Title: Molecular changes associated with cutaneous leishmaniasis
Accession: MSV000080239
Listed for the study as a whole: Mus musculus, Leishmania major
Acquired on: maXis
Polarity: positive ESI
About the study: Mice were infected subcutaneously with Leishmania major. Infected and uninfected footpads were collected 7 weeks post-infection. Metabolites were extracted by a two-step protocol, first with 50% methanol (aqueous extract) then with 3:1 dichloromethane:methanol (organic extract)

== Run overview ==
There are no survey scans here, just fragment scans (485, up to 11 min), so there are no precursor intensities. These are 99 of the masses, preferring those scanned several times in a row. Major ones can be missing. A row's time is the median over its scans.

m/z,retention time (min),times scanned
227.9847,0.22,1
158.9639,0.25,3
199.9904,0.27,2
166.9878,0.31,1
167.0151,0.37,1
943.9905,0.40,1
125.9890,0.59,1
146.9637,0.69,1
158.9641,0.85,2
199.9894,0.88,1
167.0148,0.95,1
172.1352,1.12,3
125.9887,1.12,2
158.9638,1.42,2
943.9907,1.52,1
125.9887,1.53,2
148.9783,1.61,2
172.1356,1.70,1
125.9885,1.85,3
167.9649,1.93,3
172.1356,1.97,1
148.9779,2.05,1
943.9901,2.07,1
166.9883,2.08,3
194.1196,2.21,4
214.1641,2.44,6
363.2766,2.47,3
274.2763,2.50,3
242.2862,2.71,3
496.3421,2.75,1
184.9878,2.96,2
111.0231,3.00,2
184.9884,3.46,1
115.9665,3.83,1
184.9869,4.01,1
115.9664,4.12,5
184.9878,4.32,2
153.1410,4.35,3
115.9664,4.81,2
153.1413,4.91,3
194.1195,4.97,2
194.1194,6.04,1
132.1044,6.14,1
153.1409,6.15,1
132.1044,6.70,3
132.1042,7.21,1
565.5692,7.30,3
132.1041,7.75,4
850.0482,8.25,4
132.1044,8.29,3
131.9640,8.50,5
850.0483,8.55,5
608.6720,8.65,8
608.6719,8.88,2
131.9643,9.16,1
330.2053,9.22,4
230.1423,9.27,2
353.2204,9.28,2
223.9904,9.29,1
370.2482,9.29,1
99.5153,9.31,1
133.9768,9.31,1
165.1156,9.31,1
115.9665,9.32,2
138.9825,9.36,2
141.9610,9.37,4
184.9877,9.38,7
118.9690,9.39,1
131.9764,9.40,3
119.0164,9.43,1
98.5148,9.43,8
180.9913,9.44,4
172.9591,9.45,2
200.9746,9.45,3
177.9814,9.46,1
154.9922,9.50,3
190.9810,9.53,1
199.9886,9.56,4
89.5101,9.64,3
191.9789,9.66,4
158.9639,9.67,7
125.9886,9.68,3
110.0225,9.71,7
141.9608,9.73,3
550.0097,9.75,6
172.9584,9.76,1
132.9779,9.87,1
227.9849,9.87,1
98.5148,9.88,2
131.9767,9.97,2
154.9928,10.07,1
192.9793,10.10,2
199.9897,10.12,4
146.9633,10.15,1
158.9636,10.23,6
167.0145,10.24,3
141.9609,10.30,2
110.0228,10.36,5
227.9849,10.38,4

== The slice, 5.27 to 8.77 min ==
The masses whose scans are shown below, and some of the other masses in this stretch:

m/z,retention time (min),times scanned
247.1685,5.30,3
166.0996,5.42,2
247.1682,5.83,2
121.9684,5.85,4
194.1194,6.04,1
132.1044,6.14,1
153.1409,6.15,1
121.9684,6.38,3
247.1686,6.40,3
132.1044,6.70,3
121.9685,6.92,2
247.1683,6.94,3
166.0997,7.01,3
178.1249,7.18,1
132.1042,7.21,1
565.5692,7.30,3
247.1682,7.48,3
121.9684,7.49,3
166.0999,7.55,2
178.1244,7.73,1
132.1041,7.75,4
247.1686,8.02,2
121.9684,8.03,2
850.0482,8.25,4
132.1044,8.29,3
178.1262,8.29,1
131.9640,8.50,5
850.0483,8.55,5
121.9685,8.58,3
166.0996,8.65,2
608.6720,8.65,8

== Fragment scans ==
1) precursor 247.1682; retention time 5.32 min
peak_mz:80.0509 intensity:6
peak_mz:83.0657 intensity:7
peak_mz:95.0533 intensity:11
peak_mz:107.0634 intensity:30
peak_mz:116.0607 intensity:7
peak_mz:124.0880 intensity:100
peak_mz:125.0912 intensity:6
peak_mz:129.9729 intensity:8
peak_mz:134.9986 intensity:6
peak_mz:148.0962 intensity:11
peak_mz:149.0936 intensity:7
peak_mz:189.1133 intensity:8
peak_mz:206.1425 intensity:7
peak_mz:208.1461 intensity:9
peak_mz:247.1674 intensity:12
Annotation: Best ion formula, uncertain: C12H19N6+. A better scan would help confirm this. Confidence 0.71.
Fragment ions: 247.1674: precursor | 206.1425: C10H16N5+ (C2H3N lost) | 189.1133: C10H13N4+ (C2H6N2 lost) | 124.0880: C6H10N3+ | 80.0509: C5H6N+

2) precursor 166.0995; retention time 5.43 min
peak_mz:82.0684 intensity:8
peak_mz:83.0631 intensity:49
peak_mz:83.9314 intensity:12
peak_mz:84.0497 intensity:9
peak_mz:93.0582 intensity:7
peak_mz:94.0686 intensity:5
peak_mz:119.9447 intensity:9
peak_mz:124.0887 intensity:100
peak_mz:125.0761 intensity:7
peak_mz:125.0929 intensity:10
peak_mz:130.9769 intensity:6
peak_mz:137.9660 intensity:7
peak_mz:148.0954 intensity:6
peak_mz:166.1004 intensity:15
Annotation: Best ion formula, uncertain: C8H12N3O+. A better scan would help confirm this.

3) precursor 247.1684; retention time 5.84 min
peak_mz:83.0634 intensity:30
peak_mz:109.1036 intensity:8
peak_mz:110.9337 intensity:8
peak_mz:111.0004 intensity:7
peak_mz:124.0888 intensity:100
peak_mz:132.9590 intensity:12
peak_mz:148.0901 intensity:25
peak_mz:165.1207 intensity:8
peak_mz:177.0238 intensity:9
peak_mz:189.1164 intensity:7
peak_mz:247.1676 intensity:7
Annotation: The ion is C12H19N6+. A better scan would help confirm this. Confidence 0.91.
Fragment ions: 247.1676: precursor | 124.0888: C6H10N3+

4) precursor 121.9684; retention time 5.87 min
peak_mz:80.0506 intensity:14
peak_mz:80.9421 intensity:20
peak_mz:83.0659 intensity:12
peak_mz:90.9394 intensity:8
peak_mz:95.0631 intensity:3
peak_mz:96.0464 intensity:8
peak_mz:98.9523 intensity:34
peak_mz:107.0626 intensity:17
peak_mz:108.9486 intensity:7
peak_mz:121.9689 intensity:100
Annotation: Reads as inorganic or metal-containing ion. Confidence 0.80.

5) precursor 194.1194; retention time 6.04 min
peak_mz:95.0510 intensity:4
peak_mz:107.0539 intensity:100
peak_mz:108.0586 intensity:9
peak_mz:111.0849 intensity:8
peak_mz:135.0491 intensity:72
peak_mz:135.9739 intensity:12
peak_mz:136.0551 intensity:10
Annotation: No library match. Ranked ion formulas (unconfirmed): C8H20NO2S+, score 0.17.

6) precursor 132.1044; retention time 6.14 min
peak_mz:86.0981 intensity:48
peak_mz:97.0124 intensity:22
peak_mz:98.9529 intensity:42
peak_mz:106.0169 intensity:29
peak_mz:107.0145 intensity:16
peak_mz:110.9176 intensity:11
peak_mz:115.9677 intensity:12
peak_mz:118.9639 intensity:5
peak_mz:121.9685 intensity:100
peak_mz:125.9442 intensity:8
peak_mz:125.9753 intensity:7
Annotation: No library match. No formula scored well. Neutral losses: CH2O2 to 86.0981.

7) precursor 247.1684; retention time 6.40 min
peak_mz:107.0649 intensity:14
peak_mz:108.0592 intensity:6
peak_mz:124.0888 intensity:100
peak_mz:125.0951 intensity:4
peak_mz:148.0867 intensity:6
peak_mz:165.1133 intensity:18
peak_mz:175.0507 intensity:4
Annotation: Best ion formula, uncertain: C16H23O2+. Confidence 0.54.

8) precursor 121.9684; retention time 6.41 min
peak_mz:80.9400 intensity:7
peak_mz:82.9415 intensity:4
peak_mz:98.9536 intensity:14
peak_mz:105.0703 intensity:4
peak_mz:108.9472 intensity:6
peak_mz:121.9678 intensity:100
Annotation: Reads as iron adduct ion (FeC4H4N+). A better scan would help confirm this. Confidence 0.94.

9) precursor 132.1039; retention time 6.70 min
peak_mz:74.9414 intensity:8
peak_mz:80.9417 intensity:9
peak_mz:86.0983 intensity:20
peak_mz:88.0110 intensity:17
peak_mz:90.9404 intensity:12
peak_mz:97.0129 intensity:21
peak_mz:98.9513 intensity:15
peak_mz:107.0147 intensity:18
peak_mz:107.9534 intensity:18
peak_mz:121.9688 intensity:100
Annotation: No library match. No formula scored well. Neutral losses: CH2O2 to 86.0983.

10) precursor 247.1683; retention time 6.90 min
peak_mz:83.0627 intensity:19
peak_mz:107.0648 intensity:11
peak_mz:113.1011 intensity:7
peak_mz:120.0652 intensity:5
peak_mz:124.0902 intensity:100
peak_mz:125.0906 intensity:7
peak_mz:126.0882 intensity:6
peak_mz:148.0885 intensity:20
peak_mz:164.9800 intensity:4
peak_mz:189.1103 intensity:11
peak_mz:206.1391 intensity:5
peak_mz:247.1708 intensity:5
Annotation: Best ion formula, uncertain: C12H19N6+. A better scan would help confirm this. Some main peaks are unassigned, so the spectrum may be mixed.

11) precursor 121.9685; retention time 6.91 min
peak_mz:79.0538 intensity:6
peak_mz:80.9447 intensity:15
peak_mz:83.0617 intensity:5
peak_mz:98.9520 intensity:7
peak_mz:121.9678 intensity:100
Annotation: Reads as inorganic or metal-containing ion. Confidence 0.80.

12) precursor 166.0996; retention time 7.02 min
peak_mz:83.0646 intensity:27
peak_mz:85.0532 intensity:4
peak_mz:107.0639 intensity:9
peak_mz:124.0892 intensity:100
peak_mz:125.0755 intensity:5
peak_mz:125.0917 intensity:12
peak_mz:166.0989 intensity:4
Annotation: Best ion formula, uncertain: C8H12N3O+. A better scan would help confirm this.

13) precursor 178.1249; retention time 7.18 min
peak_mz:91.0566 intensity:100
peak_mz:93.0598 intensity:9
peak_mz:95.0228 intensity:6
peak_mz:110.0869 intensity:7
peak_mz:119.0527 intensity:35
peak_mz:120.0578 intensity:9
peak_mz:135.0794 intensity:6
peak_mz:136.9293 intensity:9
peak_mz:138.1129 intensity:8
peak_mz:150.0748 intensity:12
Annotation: Best ion formula, uncertain: C11H16NO+. A better scan would help confirm this. Some main peaks are unassigned, so the spectrum may be mixed.

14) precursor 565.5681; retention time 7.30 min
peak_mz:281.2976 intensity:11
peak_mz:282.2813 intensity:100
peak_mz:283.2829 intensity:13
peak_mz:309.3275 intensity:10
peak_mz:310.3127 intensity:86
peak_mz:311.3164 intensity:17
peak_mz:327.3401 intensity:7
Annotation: Likely N-[2-(hexadecanoylamino)ethyl]octadecanamide, CCCCCCCCCCCCCCCCCC(=O)NCCNC(=O)CCCCCCCCCCCCCCC or a close isomer (C36H72N2O2, [M+H]+). Confidence 0.73.
Fragment ions: 327.3401: C20H43N2O+ | 310.3127: C20H40NO+ | 309.3275: C20H41N2+ | 282.2813: C18H36NO+ | 281.2976: C18H37N2+

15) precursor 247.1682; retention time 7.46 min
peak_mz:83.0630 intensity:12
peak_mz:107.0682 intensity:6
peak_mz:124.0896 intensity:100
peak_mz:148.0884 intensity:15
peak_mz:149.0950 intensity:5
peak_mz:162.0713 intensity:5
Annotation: Best ion formula, uncertain: C12H19N6+. A better scan would help confirm this. Some main peaks are unassigned, so the spectrum may be mixed.

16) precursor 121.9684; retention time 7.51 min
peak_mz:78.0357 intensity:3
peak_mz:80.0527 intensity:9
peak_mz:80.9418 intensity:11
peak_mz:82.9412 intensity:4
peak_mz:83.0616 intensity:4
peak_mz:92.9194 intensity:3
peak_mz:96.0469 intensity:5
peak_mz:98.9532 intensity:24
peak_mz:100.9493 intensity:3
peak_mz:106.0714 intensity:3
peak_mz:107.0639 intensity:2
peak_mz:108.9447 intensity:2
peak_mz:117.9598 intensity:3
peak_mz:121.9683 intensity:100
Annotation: Reads as inorganic or metal-containing ion. Confidence 0.80.

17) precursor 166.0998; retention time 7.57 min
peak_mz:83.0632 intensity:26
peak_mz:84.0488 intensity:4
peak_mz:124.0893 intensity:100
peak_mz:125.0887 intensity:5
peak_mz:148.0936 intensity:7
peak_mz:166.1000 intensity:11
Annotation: Best ion formula, uncertain: C8H12N3O+. A better scan would help confirm this.

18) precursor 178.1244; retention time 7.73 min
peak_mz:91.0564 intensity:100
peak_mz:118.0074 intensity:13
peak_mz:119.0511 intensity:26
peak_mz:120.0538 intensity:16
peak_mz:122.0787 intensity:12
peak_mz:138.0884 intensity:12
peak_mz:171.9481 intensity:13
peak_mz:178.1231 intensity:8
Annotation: Best ion formula, uncertain: C11H16NO+. A better scan would help confirm this. Some main peaks are unassigned, so the spectrum may be mixed.

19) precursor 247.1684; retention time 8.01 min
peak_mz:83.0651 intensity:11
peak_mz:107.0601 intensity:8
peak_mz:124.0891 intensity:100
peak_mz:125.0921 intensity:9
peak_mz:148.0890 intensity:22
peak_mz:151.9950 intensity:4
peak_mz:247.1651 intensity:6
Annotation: Best ion formula, uncertain: C12H19N6+. A better scan would help confirm this. Some main peaks are unassigned, so the spectrum may be mixed.

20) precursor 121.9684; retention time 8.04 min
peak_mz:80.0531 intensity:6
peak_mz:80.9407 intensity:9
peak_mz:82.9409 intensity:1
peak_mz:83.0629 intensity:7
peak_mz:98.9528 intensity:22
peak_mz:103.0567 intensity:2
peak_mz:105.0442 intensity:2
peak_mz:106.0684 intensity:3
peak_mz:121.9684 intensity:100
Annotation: Reads as inorganic or metal-containing ion. Confidence 0.80.

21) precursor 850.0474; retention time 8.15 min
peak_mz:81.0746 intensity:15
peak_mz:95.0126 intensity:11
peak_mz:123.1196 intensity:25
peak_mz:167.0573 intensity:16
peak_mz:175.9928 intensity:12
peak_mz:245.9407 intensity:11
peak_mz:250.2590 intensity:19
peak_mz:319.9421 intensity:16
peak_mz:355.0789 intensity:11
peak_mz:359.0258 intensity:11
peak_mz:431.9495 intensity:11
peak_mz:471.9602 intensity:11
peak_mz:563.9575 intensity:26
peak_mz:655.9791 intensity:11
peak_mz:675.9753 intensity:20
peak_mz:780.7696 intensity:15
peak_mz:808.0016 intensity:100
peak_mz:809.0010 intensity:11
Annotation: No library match. No formula scored well. Neutral losses: C3H6 to 808.0016.

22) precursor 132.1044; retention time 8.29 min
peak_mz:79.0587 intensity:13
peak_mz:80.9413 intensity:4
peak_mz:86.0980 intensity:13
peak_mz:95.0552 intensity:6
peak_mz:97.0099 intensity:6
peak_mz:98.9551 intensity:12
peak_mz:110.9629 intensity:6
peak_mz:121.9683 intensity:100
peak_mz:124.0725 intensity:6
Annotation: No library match. No formula scored well. Neutral losses: CH2O2 to 86.0980.

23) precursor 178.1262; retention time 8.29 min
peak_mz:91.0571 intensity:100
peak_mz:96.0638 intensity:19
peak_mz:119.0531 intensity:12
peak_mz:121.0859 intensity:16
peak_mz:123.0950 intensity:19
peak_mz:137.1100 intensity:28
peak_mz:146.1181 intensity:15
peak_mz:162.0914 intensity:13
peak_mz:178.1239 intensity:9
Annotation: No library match. No formula scored well. Neutral losses: C3H9N to 119.0531.

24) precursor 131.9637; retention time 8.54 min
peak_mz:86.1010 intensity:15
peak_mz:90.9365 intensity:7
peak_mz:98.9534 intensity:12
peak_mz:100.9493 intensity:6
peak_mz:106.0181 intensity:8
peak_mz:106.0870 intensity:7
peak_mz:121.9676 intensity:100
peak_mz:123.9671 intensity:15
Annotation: Reads as inorganic or metal-containing ion. A better scan would help confirm this. Confidence 0.78.

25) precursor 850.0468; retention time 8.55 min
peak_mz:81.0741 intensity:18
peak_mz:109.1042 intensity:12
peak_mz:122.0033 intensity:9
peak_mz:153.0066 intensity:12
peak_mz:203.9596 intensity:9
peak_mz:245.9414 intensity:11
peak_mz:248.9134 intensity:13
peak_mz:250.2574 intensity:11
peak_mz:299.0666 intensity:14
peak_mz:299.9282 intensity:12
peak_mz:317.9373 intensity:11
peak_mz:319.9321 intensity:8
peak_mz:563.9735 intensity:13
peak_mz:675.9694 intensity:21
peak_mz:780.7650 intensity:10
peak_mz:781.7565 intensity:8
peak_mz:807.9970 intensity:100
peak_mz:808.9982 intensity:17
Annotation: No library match. No formula scored well. Neutral losses: C3H6 to 807.9970.

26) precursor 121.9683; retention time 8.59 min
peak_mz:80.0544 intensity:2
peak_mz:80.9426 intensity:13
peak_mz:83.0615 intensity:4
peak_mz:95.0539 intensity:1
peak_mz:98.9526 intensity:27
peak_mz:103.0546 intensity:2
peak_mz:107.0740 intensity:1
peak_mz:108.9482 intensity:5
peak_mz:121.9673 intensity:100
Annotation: Reads as inorganic or metal-containing ion. Confidence 0.80.

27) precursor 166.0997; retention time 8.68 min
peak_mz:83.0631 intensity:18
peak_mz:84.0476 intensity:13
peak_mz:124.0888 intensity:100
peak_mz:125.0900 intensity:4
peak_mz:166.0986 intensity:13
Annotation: The ion is C8H12N3O+. A better scan would help confirm this.

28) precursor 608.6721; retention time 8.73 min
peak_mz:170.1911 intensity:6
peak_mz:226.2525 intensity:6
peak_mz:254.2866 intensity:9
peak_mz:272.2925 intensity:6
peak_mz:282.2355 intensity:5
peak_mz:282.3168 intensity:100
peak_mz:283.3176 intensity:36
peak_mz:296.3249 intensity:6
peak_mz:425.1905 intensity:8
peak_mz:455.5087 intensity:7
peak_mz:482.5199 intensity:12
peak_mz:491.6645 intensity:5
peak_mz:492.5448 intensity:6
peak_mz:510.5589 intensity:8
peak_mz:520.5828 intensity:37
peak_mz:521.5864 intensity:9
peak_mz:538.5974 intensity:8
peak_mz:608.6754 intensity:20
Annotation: Best ion formula, uncertain: C41H86NO+. Confidence 0.55.
Fragment ions: 608.6754: precursor | 538.5974: C36H76NO+ (C5H10 lost) | 520.5828: C36H74N+ (C5H12O lost) | 510.5589: C34H72NO+ (C7H14 lost) | 282.3168: C19H40N+ | 272.2925: C17H38NO+ | 254.2866: C17H36N+ | 226.2525: C15H32N+ | 170.1911: C11H24N+

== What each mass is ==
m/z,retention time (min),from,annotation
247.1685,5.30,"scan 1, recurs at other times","tentatively C12H19N6+ (perhaps background, or a peak's tail)"
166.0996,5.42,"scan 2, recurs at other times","tentatively C8H12N3O+ (perhaps background, or a peak's tail)"
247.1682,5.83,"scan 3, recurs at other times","probably C12H19N6+ (perhaps background, or a peak's tail)"
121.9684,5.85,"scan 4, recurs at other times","probably an inorganic or metal-containing ion (perhaps background, or a peak's tail)"
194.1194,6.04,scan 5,no label
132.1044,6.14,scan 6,no label
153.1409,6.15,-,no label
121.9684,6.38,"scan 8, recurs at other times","probably an iron adduct ion (perhaps background, or a peak's tail)"
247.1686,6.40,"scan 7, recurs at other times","tentatively C16H23O2+ (perhaps background, or a peak's tail)"
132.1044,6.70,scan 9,no label
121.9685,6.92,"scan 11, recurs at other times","probably an inorganic or metal-containing ion (perhaps background, or a peak's tail)"
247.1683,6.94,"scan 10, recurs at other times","tentatively C12H19N6+ (the spectrum may be mixed) (perhaps background, or a peak's tail)"
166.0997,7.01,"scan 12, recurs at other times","tentatively C8H12N3O+ (perhaps background, or a peak's tail)"
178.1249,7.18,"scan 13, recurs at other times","tentatively C11H16NO+ (the spectrum may be mixed) (perhaps background, or a peak's tail)"
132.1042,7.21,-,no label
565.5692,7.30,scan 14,"likely N-[2-(hexadecanoylamino)ethyl]octadecanamide or an isomer, C36H72N2O2 [M+H]+, usually a lab contaminant"
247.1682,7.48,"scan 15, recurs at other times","tentatively C12H19N6+ (the spectrum may be mixed) (perhaps background, or a peak's tail)"
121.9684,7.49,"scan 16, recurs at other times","probably an inorganic or metal-containing ion (perhaps background, or a peak's tail)"
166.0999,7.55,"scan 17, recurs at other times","tentatively C8H12N3O+ (perhaps background, or a peak's tail)"
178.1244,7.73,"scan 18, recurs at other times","tentatively C11H16NO+ (the spectrum may be mixed) (perhaps background, or a peak's tail)"
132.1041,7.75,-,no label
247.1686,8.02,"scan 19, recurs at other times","tentatively C12H19N6+ (the spectrum may be mixed) (perhaps background, or a peak's tail)"
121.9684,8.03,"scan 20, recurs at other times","probably an inorganic or metal-containing ion (perhaps background, or a peak's tail)"
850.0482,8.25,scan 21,no label
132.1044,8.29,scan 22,no label
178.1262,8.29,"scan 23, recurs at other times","no label (perhaps background, or a peak's tail)"
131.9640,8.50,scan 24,probably an inorganic or metal-containing ion
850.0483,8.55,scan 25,no label
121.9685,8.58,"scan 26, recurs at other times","probably an inorganic or metal-containing ion (perhaps background, or a peak's tail)"
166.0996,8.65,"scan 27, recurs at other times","probably C8H12N3O+ (perhaps background, or a peak's tail)"
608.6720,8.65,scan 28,tentatively C41H86NO+